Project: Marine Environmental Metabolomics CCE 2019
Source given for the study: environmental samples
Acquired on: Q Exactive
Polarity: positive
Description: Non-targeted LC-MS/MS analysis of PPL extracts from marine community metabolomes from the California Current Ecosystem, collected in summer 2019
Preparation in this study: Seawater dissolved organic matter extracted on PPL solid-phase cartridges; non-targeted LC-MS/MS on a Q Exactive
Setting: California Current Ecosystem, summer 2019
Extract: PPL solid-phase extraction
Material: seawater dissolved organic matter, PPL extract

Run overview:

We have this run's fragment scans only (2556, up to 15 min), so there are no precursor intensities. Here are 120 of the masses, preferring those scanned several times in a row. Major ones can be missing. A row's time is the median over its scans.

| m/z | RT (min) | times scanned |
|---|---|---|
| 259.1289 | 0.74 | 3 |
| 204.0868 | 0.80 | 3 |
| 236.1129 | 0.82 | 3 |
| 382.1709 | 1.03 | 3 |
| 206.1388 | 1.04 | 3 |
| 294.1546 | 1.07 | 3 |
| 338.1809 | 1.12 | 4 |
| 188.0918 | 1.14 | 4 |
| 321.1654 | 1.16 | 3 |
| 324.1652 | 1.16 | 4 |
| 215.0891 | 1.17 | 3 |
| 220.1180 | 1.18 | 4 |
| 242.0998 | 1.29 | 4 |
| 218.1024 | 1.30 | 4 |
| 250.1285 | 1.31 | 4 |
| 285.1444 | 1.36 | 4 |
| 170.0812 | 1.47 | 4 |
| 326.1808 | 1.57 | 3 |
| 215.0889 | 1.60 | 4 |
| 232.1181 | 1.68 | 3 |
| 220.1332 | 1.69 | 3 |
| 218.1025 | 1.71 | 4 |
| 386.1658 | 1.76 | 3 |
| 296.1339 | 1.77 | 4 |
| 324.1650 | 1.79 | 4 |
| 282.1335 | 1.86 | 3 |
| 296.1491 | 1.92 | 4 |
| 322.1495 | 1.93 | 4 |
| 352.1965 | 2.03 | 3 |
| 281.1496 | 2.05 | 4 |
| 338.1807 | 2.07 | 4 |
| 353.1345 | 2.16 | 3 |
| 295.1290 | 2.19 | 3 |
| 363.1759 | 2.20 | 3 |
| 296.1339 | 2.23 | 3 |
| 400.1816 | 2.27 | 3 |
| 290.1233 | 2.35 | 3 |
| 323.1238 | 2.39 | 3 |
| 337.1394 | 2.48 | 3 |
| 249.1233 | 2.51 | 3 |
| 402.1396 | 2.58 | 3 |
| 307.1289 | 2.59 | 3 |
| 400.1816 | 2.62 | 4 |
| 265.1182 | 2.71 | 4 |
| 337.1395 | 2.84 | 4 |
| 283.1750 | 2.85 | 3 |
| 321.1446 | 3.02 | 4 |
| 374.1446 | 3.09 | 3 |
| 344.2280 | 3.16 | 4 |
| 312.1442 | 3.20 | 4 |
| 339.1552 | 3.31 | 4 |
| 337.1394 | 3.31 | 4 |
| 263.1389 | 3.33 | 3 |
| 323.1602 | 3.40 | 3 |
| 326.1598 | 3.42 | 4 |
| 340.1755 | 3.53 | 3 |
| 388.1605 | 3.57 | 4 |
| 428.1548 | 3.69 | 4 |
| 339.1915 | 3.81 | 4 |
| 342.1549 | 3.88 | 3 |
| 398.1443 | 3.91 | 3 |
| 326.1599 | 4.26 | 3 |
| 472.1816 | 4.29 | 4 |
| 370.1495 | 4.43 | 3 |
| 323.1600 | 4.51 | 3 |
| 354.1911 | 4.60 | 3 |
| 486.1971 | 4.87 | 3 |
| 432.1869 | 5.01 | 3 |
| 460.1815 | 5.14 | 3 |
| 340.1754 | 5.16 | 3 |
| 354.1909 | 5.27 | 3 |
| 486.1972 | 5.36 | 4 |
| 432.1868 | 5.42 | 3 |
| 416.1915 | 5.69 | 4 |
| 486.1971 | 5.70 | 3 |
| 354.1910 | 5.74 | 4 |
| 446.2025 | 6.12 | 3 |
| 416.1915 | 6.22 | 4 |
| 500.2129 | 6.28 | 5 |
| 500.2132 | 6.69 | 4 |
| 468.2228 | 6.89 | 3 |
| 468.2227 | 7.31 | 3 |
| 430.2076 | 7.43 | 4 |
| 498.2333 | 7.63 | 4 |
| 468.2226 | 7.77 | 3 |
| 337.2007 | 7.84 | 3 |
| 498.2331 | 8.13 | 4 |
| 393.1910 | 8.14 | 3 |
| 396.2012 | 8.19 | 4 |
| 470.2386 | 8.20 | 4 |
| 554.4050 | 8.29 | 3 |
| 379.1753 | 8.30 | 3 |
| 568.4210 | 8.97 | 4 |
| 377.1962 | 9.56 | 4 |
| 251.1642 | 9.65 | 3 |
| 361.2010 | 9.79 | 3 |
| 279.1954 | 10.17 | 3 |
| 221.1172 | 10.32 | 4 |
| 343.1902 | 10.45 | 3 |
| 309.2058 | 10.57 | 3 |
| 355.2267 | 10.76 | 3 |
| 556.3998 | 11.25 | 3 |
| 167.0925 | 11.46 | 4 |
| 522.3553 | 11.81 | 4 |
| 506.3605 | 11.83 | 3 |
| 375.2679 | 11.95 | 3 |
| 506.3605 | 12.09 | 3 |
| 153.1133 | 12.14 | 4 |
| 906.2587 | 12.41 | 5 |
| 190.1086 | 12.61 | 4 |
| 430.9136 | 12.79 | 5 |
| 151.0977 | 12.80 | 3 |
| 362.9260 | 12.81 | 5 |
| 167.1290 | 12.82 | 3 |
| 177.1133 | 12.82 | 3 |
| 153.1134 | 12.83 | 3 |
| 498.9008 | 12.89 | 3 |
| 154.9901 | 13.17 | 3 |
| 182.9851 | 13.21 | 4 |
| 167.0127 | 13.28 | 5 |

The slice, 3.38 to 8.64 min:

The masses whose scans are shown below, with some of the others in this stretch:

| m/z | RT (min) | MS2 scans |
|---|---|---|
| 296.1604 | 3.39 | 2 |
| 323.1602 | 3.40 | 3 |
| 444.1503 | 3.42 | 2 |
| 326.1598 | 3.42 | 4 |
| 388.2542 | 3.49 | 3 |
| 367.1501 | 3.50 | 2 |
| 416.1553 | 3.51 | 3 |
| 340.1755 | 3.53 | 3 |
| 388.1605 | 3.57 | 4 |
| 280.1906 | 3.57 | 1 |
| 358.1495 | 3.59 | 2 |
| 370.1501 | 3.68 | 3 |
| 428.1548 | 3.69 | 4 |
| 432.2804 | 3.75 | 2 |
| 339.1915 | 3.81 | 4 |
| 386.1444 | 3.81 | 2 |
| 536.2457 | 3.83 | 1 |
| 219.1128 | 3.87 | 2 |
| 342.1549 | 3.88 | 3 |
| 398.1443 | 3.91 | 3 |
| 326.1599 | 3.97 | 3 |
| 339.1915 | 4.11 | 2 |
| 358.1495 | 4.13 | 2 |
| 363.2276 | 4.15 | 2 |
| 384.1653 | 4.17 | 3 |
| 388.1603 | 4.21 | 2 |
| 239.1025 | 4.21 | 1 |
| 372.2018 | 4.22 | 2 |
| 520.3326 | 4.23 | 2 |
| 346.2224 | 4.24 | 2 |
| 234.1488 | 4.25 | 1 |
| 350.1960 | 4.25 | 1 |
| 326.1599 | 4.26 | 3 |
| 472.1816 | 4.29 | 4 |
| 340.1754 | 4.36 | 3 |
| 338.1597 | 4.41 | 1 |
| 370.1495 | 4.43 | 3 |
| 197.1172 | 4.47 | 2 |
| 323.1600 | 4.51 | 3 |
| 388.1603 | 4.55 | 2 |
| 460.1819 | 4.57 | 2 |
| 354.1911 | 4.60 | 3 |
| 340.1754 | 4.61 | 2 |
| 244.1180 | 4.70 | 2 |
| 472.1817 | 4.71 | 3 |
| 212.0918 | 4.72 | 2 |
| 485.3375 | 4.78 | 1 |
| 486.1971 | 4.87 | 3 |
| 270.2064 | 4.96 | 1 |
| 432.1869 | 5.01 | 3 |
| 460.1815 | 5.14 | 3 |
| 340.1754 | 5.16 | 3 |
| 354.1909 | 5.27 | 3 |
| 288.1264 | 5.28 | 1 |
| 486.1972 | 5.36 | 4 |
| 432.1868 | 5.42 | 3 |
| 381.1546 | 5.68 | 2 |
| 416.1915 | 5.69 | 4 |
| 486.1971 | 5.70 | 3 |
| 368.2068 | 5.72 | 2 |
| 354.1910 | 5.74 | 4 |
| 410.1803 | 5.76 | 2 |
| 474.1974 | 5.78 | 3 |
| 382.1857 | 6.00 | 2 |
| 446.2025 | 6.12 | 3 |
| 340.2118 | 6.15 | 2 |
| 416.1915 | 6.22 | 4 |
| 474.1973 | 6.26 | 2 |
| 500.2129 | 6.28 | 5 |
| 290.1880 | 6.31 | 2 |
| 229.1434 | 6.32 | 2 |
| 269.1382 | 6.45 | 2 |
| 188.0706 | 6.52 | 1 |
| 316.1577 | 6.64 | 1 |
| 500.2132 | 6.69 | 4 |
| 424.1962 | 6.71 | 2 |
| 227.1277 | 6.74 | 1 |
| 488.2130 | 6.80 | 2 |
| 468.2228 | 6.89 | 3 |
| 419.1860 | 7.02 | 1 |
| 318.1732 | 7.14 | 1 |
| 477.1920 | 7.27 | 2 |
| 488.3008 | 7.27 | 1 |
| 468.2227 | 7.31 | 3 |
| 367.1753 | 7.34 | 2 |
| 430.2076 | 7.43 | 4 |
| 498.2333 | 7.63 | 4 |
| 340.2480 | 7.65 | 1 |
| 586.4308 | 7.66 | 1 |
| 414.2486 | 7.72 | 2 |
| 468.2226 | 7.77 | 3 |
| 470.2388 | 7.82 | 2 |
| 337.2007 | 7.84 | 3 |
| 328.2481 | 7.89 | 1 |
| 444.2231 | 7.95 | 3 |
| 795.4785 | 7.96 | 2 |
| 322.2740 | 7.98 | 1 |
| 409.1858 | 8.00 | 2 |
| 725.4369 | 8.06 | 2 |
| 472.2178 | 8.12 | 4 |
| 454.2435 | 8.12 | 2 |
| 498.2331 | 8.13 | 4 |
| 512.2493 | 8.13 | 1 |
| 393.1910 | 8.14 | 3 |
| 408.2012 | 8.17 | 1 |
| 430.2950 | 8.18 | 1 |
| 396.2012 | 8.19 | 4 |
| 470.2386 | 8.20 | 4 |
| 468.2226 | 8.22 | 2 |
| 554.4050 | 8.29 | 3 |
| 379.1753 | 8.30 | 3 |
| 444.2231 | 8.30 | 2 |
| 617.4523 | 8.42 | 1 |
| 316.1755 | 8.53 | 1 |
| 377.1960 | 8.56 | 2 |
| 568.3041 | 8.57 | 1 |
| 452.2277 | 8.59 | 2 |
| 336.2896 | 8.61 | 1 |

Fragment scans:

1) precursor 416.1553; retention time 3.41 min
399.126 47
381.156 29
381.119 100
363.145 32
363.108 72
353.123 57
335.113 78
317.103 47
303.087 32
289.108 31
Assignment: Likely formula C18H22O10 ([M+NH4]+, ion C18H26NO10+). Confidence 0.98.
Peaks: 381.119 C18H21O9+ | 363.108 C18H19O8+ | 353.123 C17H21O8+ | 335.113 C17H19O7+ | 317.103 C17H17O6+ | 303.087 C16H15O6+ | 289.108 C16H17O5+

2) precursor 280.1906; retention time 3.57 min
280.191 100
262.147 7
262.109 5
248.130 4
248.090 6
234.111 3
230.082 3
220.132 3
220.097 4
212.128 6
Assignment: Best ion formula, uncertain: C16H26NO3+.

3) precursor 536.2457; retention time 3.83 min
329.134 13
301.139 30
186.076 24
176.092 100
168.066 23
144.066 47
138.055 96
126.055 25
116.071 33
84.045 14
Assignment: Likely formula C22H37N3O12 ([M+H]+, ion C22H38N3O12+). Confidence 0.94. Class: Saccharolipids.
Peaks: 186.076 C8H12NO4+ | 176.092 C7H14NO4+ | 168.066 C8H10NO3+ | 144.066 C6H10NO3+ | 138.055 C7H8NO2+ | 126.055 C6H8NO2+ | 116.071 C5H10NO2+ | 84.045 C4H6NO+
Candidates for C22H37N3O12 [M+H]+, with the chance of each: COC(=O)CCC(NC(=O)C(C)NC(=O)C(C)OC1C(O)C(CO)OC(OC)C1NC(C)=O)C(=O)OC (in silico) (0.15) | not listed (0.85)

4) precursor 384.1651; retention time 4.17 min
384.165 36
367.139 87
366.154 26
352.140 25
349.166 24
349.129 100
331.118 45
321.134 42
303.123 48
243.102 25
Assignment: Composition C18H26NO8+; not identified further. Confidence 1.00.
Peaks: 384.165 C18H26NO8+ (precursor) | 367.139 C18H23O8+ | 352.140 C17H22NO7+ | 349.129 C18H21O7+ | 331.118 C18H19O6+ | 321.134 C17H21O6+ | 303.123 C17H19O5+ | 243.102 C15H15O3+

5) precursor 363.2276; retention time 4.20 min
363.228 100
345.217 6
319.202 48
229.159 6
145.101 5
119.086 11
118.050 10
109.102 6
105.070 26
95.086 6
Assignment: Composition C20H31N2O4+; not identified further. Confidence 0.92.
Peaks: 363.228 C20H31N2O4+ (precursor) | 319.202 C18H27N2O3+ | 229.159 C16H21O+ | 119.086 C9H11+ | 118.050 C4H8NO3+ | 109.102 C8H13+ | 105.070 C8H9+ | 95.086 C7H11+

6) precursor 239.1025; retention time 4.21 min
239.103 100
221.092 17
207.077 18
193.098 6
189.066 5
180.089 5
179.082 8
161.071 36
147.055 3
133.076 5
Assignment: Likely formula C11H14N2O4 ([M+H]+, ion C11H15N2O4+). Confidence 0.99.
Peaks: 239.103 C11H15N2O4+ (precursor) | 221.092 C11H13N2O3+ | 207.077 C10H11N2O3+ | 193.098 C10H13N2O2+ | 189.066 C10H9N2O2+ | 180.089 C9H12N2O2+• | 179.082 C9H11N2O2+ | 161.071 C9H9N2O+ | 147.055 C8H7N2O+ | 133.076 C8H9N2+
Candidates for C11H14N2O4 [M+H]+, with the chance of each: 3-[5-(3-methoxy-3-oxopropyl)pyrazin-2-yl]propanoic acid, COC(=O)CCc1cnc(CCC(=O)O)cn1 (0.18) | not listed (0.82)

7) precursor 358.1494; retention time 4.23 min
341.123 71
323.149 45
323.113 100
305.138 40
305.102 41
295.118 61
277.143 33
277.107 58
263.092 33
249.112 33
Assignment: Composition C16H24NO8+; not identified further. Confidence 1.00.
Peaks: 341.123 C16H21O8+ | 323.113 C16H19O7+ | 305.102 C16H17O6+ | 295.118 C15H19O6+ | 277.107 C15H17O5+ | 263.092 C14H15O5+

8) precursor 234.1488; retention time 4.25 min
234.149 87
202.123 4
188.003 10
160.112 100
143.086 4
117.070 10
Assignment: Composition C14H20NO2+; not identified further. Confidence 1.00.
Peaks: 234.149 C14H20NO2+ (precursor) | 160.112 C11H14N+ | 117.070 C9H9+

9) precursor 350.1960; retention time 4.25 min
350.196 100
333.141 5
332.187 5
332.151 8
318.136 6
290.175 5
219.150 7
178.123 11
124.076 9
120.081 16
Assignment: Composition C19H28NO5+; not identified further. Confidence 0.99.
Peaks: 350.196 C19H28NO5+ (precursor) | 332.187 C19H26NO4+ | 290.175 C17H24NO3+ | 178.123 C11H16NO+ | 124.076 C7H10NO+ | 120.081 C8H10N+

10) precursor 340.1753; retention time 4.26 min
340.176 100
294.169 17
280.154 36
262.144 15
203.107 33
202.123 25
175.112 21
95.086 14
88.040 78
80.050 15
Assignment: Likely formula C17H25NO6 ([M+H]+, ion C17H26NO6+). Confidence 0.84.
Peaks: 340.176 C17H26NO6+ (precursor) | 280.154 C15H22NO4+ | 262.144 C15H20NO3+ | 203.107 C13H15O2+ | 202.123 C13H16NO+ | 175.112 C12H15O+ | 95.086 C7H11+ | 88.040 C3H6NO2+ | 80.050 C5H6N+

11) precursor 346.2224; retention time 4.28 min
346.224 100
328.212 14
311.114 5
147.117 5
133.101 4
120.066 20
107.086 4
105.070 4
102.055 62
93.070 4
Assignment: Likely formula C17H31NO6 ([M+H]+, ion C17H32NO6+). Confidence 0.75.
Peaks: 346.224 C17H32NO6+ (precursor) | 328.212 C17H30NO5+ | 147.117 C11H15+ | 133.101 C10H13+ | 120.066 C4H10NO3+ | 107.086 C8H11+ | 105.070 C8H9+ | 102.055 C4H8NO2+ | 93.070 C7H9+

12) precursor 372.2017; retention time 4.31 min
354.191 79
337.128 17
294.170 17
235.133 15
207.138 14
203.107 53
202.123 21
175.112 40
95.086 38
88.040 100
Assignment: Composition C18H30NO7+; not identified further. Confidence 0.97.
Peaks: 354.191 C18H28NO6+ | 235.133 C14H19O3+ | 207.138 C13H19O2+ | 203.107 C13H15O2+ | 202.123 C13H16NO+ | 175.112 C12H15O+ | 95.086 C7H11+ | 88.040 C3H6NO2+

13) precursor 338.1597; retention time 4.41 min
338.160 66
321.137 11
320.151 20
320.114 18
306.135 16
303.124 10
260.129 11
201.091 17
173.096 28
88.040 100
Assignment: Composition C17H24NO6+; not identified further. Confidence 0.99.
Peaks: 338.160 C17H24NO6+ (precursor) | 306.135 C16H20NO5+ | 303.124 C17H19O5+ | 260.129 C15H18NO3+ | 201.091 C13H13O2+ | 173.096 C12H13O+ | 88.040 C3H6NO2+

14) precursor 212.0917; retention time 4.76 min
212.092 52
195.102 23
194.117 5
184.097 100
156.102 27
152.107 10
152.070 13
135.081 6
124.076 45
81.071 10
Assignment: Composition C10H14NO4+; not identified further. Confidence 0.99.
Peaks: 212.092 C10H14NO4+ (precursor) | 184.097 C9H14NO3+ | 156.102 C8H14NO2+ | 152.070 C8H10NO2+ | 135.081 C9H11O+ | 124.076 C7H10NO+ | 81.071 C6H9+

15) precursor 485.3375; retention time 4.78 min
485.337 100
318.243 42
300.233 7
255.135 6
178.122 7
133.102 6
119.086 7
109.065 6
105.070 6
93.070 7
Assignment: Best ion formula, uncertain: C29H45N2O4+. Confidence 0.90.
Peaks: 485.337 C29H45N2O4+ (precursor) | 318.243 C20H32NO2+ | 300.233 C20H30NO+ | 255.135 C12H19N2O4+ | 178.122 C11H16NO+ | 133.102 C10H13+ | 119.086 C9H11+ | 109.065 C7H9O+ | 105.070 C8H9+ | 93.070 C7H9+

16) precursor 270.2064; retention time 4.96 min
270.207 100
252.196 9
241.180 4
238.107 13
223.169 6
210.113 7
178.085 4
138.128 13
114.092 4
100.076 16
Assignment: Composition C15H28NO3+; not identified further. Confidence 0.91.
Peaks: 270.207 C15H28NO3+ (precursor) | 252.196 C15H26NO2+ | 241.180 C14H25O3+ | 223.169 C14H23O2+ | 138.128 C9H16N+ | 114.092 C6H12NO+ | 100.076 C5H10NO+

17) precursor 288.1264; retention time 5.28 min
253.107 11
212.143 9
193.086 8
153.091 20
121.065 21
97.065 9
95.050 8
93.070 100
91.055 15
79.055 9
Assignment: Best ion formula, uncertain: C13H22NO4S+. Confidence 0.87.
Peaks: 193.086 C11H13O3+ | 153.091 C9H13O2+ | 121.065 C8H9O+ | 97.065 C6H9O+ | 95.050 C6H7O+ | 93.070 C7H9+ | 91.055 C7H7+ | 79.055 C6H7+

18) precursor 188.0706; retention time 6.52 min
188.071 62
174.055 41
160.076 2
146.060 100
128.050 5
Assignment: Composition C11H10NO2+; not identified further. Confidence 1.00.
Peaks: 188.071 C11H10NO2+ (precursor) | 174.055 C10H8NO2+ | 146.060 C9H8NO+ | 128.050 C9H6N+

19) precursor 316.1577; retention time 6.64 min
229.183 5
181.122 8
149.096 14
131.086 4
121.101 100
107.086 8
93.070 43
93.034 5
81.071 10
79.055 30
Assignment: Composition C15H26NO4S+; not identified further. Confidence 1.00.
Peaks: 181.122 C11H17O2+ | 149.096 C10H13O+ | 131.086 C10H11+ | 121.101 C9H13+ | 107.086 C8H11+ | 93.070 C7H9+ | 93.034 C6H5O+ | 81.071 C6H9+ | 79.055 C6H7+

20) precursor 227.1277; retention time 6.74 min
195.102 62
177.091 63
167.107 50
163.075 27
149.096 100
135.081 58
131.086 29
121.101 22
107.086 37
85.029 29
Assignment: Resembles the [M+H]+ spectrum of Methyl jasmonate (CCC=CCC1C(=O)CCC1CC(=O)OC, m/z 225.1485); the precursor differs by +O -CH2. (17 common, 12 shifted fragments) Formula C12H18O4, [M+H]+. The link is tentative.
Peaks: 195.102 C11H15O3+ | 177.091 C11H13O2+ | 167.107 C10H15O2+ | 149.096 C10H13O+ | 135.081 C9H11O+ | 131.086 C10H11+ | 121.101 C9H13+ | 107.086 C8H11+ | 85.029 C4H5O2+

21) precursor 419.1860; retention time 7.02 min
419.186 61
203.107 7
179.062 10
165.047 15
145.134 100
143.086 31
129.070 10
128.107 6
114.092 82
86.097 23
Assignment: Small ions: 145.134 C7H17N2O+, 143.086 C11H11+, 129.070 C10H9+, 128.107 C7H14NO+, 114.092 C6H12NO+, 86.097 C5H12N+. Often a marker: 86.097 (leucine or isoleucine immonium); isomers are possible.

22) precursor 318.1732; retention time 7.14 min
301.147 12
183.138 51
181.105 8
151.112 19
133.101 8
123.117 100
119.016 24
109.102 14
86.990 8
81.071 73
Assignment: Composition C15H28NO4S+; not identified further. Confidence 0.96.
Peaks: 301.147 C15H25O4S+ | 183.138 C11H19O2+ | 181.105 C11H17S+ | 151.112 C10H15O+ | 133.101 C10H13+ | 123.117 C9H15+ | 119.016 C4H7O2S+ | 109.102 C8H13+ | 86.990 C3H3OS+ | 81.071 C6H9+

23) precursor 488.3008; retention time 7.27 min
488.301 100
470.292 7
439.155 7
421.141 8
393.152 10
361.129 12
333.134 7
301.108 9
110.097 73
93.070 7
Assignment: Best ion formula, uncertain: C28H42NO6+. Confidence 0.88.
Peaks: 488.301 C28H42NO6+ (precursor) | 470.292 C28H40NO5+ | 333.134 C18H21O6+ | 301.108 C17H17O5+ | 110.097 C7H12N+ | 93.070 C7H9+

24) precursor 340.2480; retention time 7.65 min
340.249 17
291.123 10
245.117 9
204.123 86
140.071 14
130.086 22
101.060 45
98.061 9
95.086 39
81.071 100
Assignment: Likely formula C19H33NO4 ([M+H]+, ion C19H34NO4+). Confidence 0.95.
Peaks: 340.249 C19H34NO4+ (precursor) | 204.123 C9H18NO4+ | 140.071 C7H10NO2+ | 130.086 C6H12NO2+ | 101.060 C5H9O2+ | 98.061 C5H8NO+ | 95.086 C7H11+ | 81.071 C6H9+

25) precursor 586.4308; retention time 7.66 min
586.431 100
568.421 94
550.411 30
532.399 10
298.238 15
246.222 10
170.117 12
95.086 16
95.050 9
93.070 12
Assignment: Best ion formula, uncertain: C32H60NO8+. Confidence 0.82.
Peaks: 586.431 C32H60NO8+ (precursor) | 568.421 C32H58NO7+ | 550.411 C32H56NO6+ | 298.238 C17H32NO3+ | 246.222 C17H28N+ | 170.117 C9H16NO2+ | 95.086 C7H11+ | 95.050 C6H7O+ | 93.070 C7H9+

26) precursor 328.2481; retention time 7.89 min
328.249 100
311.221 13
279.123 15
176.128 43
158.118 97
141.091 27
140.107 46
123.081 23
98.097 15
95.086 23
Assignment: Composition C18H34NO4+; not identified further. Confidence 1.00.
Peaks: 328.249 C18H34NO4+ (precursor) | 176.128 C8H18NO3+ | 158.118 C8H16NO2+ | 141.091 C8H13O2+ | 140.107 C8H14NO+ | 123.081 C8H11O+ | 98.097 C6H12N+ | 95.086 C7H11+

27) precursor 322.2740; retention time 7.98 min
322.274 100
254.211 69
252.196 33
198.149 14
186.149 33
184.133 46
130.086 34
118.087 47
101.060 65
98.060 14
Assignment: Likely formula C20H35NO2 ([M+H]+, ion C20H36NO2+). Confidence 0.89.
Peaks: 322.274 C20H36NO2+ (precursor) | 254.211 C15H28NO2+ | 252.196 C15H26NO2+ | 198.149 C11H20NO2+ | 186.149 C10H20NO2+ | 184.133 C10H18NO2+ | 130.086 C6H12NO2+ | 118.087 C5H12NO2+ | 101.060 C5H9O2+ | 98.060 C5H8NO+

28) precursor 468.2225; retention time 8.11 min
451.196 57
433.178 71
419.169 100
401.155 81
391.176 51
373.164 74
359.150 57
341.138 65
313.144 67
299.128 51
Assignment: Likely formula C23H30O9 ([M+NH4]+, ion C23H34NO9+). Confidence 0.95.
Peaks: 391.176 C21H27O7+ | 359.150 C20H23O6+ | 341.138 C20H21O5+

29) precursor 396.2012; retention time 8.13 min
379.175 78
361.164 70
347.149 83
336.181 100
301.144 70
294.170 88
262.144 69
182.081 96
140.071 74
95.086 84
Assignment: Composition C20H30NO7+; not identified further. Confidence 0.94.
Peaks: 379.175 C20H27O7+ | 347.149 C19H23O6+ | 336.181 C18H26NO5+ | 301.144 C18H21O4+ | 294.170 C16H24NO4+ | 262.144 C15H20NO3+ | 182.081 C9H12NO3+ | 95.086 C7H11+

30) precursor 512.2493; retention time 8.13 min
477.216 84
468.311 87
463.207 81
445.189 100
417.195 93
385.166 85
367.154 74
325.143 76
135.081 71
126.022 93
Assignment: Best ion formula, uncertain: C25H38NO10+. Confidence 0.81.
Peaks: 385.166 C22H25O6+ | 367.154 C22H23O5+ | 135.081 C9H11O+

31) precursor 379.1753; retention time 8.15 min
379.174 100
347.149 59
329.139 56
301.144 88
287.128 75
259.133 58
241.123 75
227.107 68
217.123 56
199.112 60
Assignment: Composition C20H27O7+; not identified further. Confidence 1.00.
Peaks: 379.174 C20H27O7+ (precursor) | 347.149 C19H23O6+ | 329.139 C19H21O5+ | 301.144 C18H21O4+ | 287.128 C17H19O4+ | 259.133 C16H19O3+ | 241.123 C16H17O2+ | 227.107 C15H15O2+ | 217.123 C14H17O2+ | 199.112 C14H15O+

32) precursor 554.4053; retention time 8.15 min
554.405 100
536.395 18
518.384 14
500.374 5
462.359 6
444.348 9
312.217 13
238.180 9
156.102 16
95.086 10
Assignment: Likely formula C31H55NO7 ([M+H]+, ion C31H56NO7+). Confidence 0.88.
Peaks: 554.405 C31H56NO7+ (precursor) | 536.395 C31H54NO6+ | 518.384 C31H52NO5+ | 500.374 C31H50NO4+ | 462.359 C28H48NO4+ | 444.348 C28H46NO3+ | 312.217 C17H30NO4+ | 238.180 C14H24NO2+ | 156.102 C8H14NO2+ | 95.086 C7H11+

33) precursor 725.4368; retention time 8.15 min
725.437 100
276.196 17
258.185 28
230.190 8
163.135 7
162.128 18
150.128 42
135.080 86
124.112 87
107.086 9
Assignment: Formula candidates: C41H61N2O9+ 0.57. The first would be C41H60N2O9 as [M+H]+. Assuming C41H61N2O9+: fragments: 276.196 C17H26NO2+, 258.185 C17H24NO+, 230.190 C16H24N+, 162.128 C11H16N+, 150.128 C10H16N+, 135.080 C9H11O+, 124.112 C8H14N+, 107.086 C8H11+.

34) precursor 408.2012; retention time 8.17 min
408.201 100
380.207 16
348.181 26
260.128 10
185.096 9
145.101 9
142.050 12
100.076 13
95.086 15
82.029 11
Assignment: Best ion formula, uncertain: C21H30NO7+. Confidence 0.65.
Peaks: 408.201 C21H30NO7+ (precursor) | 380.207 C20H30NO6+ | 348.181 C19H26NO5+ | 260.128 C15H18NO3+ | 185.096 C13H13O+ | 142.050 C6H8NO3+ | 100.076 C5H10NO+ | 95.086 C7H11+ | 82.029 C4H4NO+

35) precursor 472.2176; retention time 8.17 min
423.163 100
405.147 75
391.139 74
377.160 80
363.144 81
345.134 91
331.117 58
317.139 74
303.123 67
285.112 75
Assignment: Likely formula C22H30O10 ([M+NH4]+, ion C22H34NO10+). Confidence 0.96.
Peaks: 377.160 C20H25O7+ | 363.144 C19H23O7+ | 345.134 C19H21O6+

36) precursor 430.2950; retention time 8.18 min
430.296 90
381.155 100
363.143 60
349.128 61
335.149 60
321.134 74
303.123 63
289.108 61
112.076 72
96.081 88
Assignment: Composition C26H40NO4+; not identified further. A better scan would help confirm this. Confidence 0.96.
Peaks: 430.296 C26H40NO4+ (precursor) | 112.076 C6H10NO+ | 96.081 C6H10N+

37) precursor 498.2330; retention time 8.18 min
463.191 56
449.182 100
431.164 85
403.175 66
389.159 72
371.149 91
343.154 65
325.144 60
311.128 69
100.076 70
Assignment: Best ion formula, uncertain: C24H36NO10+. Confidence 0.89.
Peaks: 449.182 C23H29O9+ | 389.159 C21H25O7+ | 371.149 C21H23O6+

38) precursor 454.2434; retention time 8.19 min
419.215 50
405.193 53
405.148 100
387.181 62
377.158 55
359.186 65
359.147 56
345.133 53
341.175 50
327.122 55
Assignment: Likely formula C23H32O8 ([M+NH4]+, ion C23H36NO8+).

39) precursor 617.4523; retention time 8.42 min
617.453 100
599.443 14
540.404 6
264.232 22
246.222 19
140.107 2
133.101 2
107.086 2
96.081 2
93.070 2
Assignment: Likely formula C36H60N2O6 ([M+H]+, ion C36H61N2O6+). Confidence 0.85.
Peaks: 617.453 C36H61N2O6+ (precursor) | 599.443 C36H59N2O5+ | 264.232 C17H30NO+ | 246.222 C17H28N+ | 140.107 C8H14NO+ | 133.101 C10H13+ | 107.086 C8H11+ | 96.081 C6H10N+ | 93.070 C7H9+

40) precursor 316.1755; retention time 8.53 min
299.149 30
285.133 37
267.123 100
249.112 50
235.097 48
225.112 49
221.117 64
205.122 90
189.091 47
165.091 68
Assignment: Likely formula C15H22O6 ([M+NH4]+, ion C15H26NO6+). Confidence 0.99.
Peaks: 285.133 C14H21O6+ | 267.123 C14H19O5+ | 249.112 C14H17O4+ | 235.097 C13H15O4+ | 225.112 C12H17O4+ | 221.117 C13H17O3+ | 205.122 C13H17O2+ | 189.091 C12H13O2+ | 165.091 C10H13O2+

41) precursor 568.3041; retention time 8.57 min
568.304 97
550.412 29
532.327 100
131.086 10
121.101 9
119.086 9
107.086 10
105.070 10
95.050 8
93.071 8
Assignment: Small ions: 131.086 C10H11+, 121.101 C9H13+, 119.086 C9H11+, 107.086 C8H11+, 105.070 C8H9+, 95.050 C6H7O+, 93.071 C7H9+.

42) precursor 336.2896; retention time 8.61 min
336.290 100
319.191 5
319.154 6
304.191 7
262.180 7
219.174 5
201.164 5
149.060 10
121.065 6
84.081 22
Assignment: Best ion formula, uncertain: C21H38NO2+. Confidence 0.89.
Peaks: 336.290 C21H38NO2+ (precursor) | 219.174 C15H23O+ | 149.060 C9H9O2+ | 121.065 C8H9O+ | 84.081 C5H10N+

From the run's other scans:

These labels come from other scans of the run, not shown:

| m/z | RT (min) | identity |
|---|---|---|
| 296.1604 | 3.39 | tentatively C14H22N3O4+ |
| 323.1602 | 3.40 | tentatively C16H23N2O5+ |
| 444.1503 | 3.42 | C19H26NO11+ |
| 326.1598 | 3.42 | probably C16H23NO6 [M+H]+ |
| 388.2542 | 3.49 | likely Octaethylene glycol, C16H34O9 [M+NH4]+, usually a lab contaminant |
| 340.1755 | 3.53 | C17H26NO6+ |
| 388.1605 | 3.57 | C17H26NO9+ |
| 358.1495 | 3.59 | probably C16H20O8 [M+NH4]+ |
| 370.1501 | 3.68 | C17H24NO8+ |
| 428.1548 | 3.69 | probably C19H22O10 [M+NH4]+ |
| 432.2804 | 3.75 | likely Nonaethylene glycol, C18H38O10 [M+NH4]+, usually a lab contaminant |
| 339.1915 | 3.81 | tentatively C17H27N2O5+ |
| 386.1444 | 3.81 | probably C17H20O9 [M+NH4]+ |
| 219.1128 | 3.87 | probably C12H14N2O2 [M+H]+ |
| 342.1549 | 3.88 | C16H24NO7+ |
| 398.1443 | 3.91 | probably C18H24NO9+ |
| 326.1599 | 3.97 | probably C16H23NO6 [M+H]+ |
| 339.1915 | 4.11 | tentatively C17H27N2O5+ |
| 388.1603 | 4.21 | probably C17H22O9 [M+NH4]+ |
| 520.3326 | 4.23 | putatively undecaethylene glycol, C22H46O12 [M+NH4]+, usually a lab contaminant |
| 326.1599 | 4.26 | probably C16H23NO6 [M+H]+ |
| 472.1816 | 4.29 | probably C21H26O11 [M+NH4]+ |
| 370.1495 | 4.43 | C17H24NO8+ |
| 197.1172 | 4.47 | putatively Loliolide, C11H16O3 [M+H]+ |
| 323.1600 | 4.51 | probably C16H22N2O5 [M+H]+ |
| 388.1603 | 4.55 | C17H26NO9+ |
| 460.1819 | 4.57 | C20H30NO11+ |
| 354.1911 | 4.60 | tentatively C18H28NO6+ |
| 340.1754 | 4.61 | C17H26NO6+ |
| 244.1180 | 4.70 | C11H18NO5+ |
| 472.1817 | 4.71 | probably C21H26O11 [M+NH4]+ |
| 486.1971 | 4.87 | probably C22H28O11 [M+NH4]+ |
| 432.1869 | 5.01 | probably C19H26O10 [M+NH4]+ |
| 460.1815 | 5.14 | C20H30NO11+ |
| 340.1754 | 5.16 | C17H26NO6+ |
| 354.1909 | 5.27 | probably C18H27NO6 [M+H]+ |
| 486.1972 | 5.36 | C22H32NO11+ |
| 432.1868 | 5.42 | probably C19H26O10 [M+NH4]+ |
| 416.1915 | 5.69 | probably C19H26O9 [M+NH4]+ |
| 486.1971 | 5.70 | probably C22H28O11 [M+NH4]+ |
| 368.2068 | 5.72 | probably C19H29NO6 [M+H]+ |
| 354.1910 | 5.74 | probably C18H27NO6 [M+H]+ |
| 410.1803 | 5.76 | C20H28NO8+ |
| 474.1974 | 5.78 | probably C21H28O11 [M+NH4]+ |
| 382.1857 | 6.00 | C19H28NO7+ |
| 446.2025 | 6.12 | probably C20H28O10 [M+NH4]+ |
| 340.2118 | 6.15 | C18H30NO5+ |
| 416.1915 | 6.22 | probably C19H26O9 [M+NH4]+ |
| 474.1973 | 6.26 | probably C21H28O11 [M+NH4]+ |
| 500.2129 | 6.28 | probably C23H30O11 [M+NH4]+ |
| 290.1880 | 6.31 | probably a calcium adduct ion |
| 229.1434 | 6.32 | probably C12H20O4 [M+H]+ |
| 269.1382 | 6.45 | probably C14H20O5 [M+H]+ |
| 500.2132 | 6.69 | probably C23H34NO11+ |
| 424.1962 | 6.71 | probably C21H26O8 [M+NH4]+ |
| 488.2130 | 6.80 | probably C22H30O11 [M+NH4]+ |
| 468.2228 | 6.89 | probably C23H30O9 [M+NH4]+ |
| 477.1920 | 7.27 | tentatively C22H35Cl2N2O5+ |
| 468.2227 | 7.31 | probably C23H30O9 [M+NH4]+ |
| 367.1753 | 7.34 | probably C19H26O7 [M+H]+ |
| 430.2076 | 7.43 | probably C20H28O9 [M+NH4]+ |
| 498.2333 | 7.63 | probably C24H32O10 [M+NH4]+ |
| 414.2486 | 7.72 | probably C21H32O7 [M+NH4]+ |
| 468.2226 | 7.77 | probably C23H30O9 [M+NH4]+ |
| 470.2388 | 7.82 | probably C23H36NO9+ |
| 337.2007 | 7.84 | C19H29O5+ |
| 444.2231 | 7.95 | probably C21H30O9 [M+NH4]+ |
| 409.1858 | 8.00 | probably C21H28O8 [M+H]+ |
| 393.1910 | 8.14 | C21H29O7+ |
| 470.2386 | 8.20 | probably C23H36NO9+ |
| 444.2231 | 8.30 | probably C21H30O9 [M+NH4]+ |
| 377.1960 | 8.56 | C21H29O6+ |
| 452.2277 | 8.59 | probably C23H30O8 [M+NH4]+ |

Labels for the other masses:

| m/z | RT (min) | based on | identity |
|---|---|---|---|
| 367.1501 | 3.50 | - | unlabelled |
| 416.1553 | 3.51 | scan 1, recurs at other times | probably C18H22O10 [M+NH4]+ (perhaps background, or a peak's tail) |
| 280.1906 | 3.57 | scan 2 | tentatively C16H26NO3+ |
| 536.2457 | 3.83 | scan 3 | probably C22H37N3O12 [M+H]+ |
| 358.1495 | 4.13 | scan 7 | C16H24NO8+ |
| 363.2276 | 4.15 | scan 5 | C20H31N2O4+ |
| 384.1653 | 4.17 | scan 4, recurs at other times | C18H26NO8+ (perhaps background, or a peak's tail) |
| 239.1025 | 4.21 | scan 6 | probably C11H14N2O4 [M+H]+ |
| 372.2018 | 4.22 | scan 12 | C18H30NO7+ |
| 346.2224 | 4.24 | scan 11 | probably C17H31NO6 [M+H]+ |
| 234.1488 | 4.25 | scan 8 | C14H20NO2+ |
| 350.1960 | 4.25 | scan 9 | C19H28NO5+ |
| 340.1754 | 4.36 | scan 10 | probably C17H25NO6 [M+H]+ |
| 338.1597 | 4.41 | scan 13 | C17H24NO6+ |
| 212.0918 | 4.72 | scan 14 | C10H14NO4+ |
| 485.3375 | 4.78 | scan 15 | tentatively C29H45N2O4+ |
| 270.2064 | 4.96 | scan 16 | C15H28NO3+ |
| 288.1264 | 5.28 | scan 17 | tentatively C13H22NO4S+ |
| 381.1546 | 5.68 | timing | probably [M+H-H2O]+ of the molecule that gives 416.1915 (C19H26O9) |
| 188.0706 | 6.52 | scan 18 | C11H10NO2+ |
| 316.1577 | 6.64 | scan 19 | C15H26NO4S+ |
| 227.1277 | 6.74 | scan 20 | probably C12H18O4 [M+H]+ |
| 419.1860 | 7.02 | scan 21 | unlabelled |
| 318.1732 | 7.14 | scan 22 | C15H28NO4S+ |
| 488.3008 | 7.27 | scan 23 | tentatively C28H42NO6+ |
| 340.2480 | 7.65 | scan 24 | probably C19H33NO4 [M+H]+ |
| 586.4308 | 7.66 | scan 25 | tentatively C32H60NO8+ |
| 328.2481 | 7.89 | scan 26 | C18H34NO4+ |
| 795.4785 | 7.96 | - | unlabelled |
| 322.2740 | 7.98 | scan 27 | probably C20H35NO2 [M+H]+ |
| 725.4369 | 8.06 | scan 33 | unlabelled |
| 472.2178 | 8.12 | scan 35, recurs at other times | probably C22H30O10 [M+NH4]+ (perhaps background, or a peak's tail) |
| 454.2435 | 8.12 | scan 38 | probably C23H32O8 [M+NH4]+ |
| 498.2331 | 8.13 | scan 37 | tentatively C24H36NO10+ |
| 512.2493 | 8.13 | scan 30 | tentatively C25H38NO10+ |
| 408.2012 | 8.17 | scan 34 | tentatively C21H30NO7+ |
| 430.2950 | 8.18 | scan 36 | probably C26H40NO4+ |
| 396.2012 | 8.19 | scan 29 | C20H30NO7+ |
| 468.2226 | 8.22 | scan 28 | probably C23H30O9 [M+NH4]+ |
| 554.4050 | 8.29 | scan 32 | probably C31H55NO7 [M+H]+ |
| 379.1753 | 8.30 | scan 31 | C20H27O7+ |
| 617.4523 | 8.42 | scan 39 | probably C36H60N2O6 [M+H]+ |
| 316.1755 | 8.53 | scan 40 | probably C15H22O6 [M+NH4]+ |
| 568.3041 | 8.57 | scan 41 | unlabelled |
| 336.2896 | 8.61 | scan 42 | tentatively C21H38NO2+ |

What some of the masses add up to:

- At 5.69 min, 2 masses probably come from one molecule, C19H26O9: 416.1915 [M+NH4]+ and 381.1546 [M+H-H2O]+.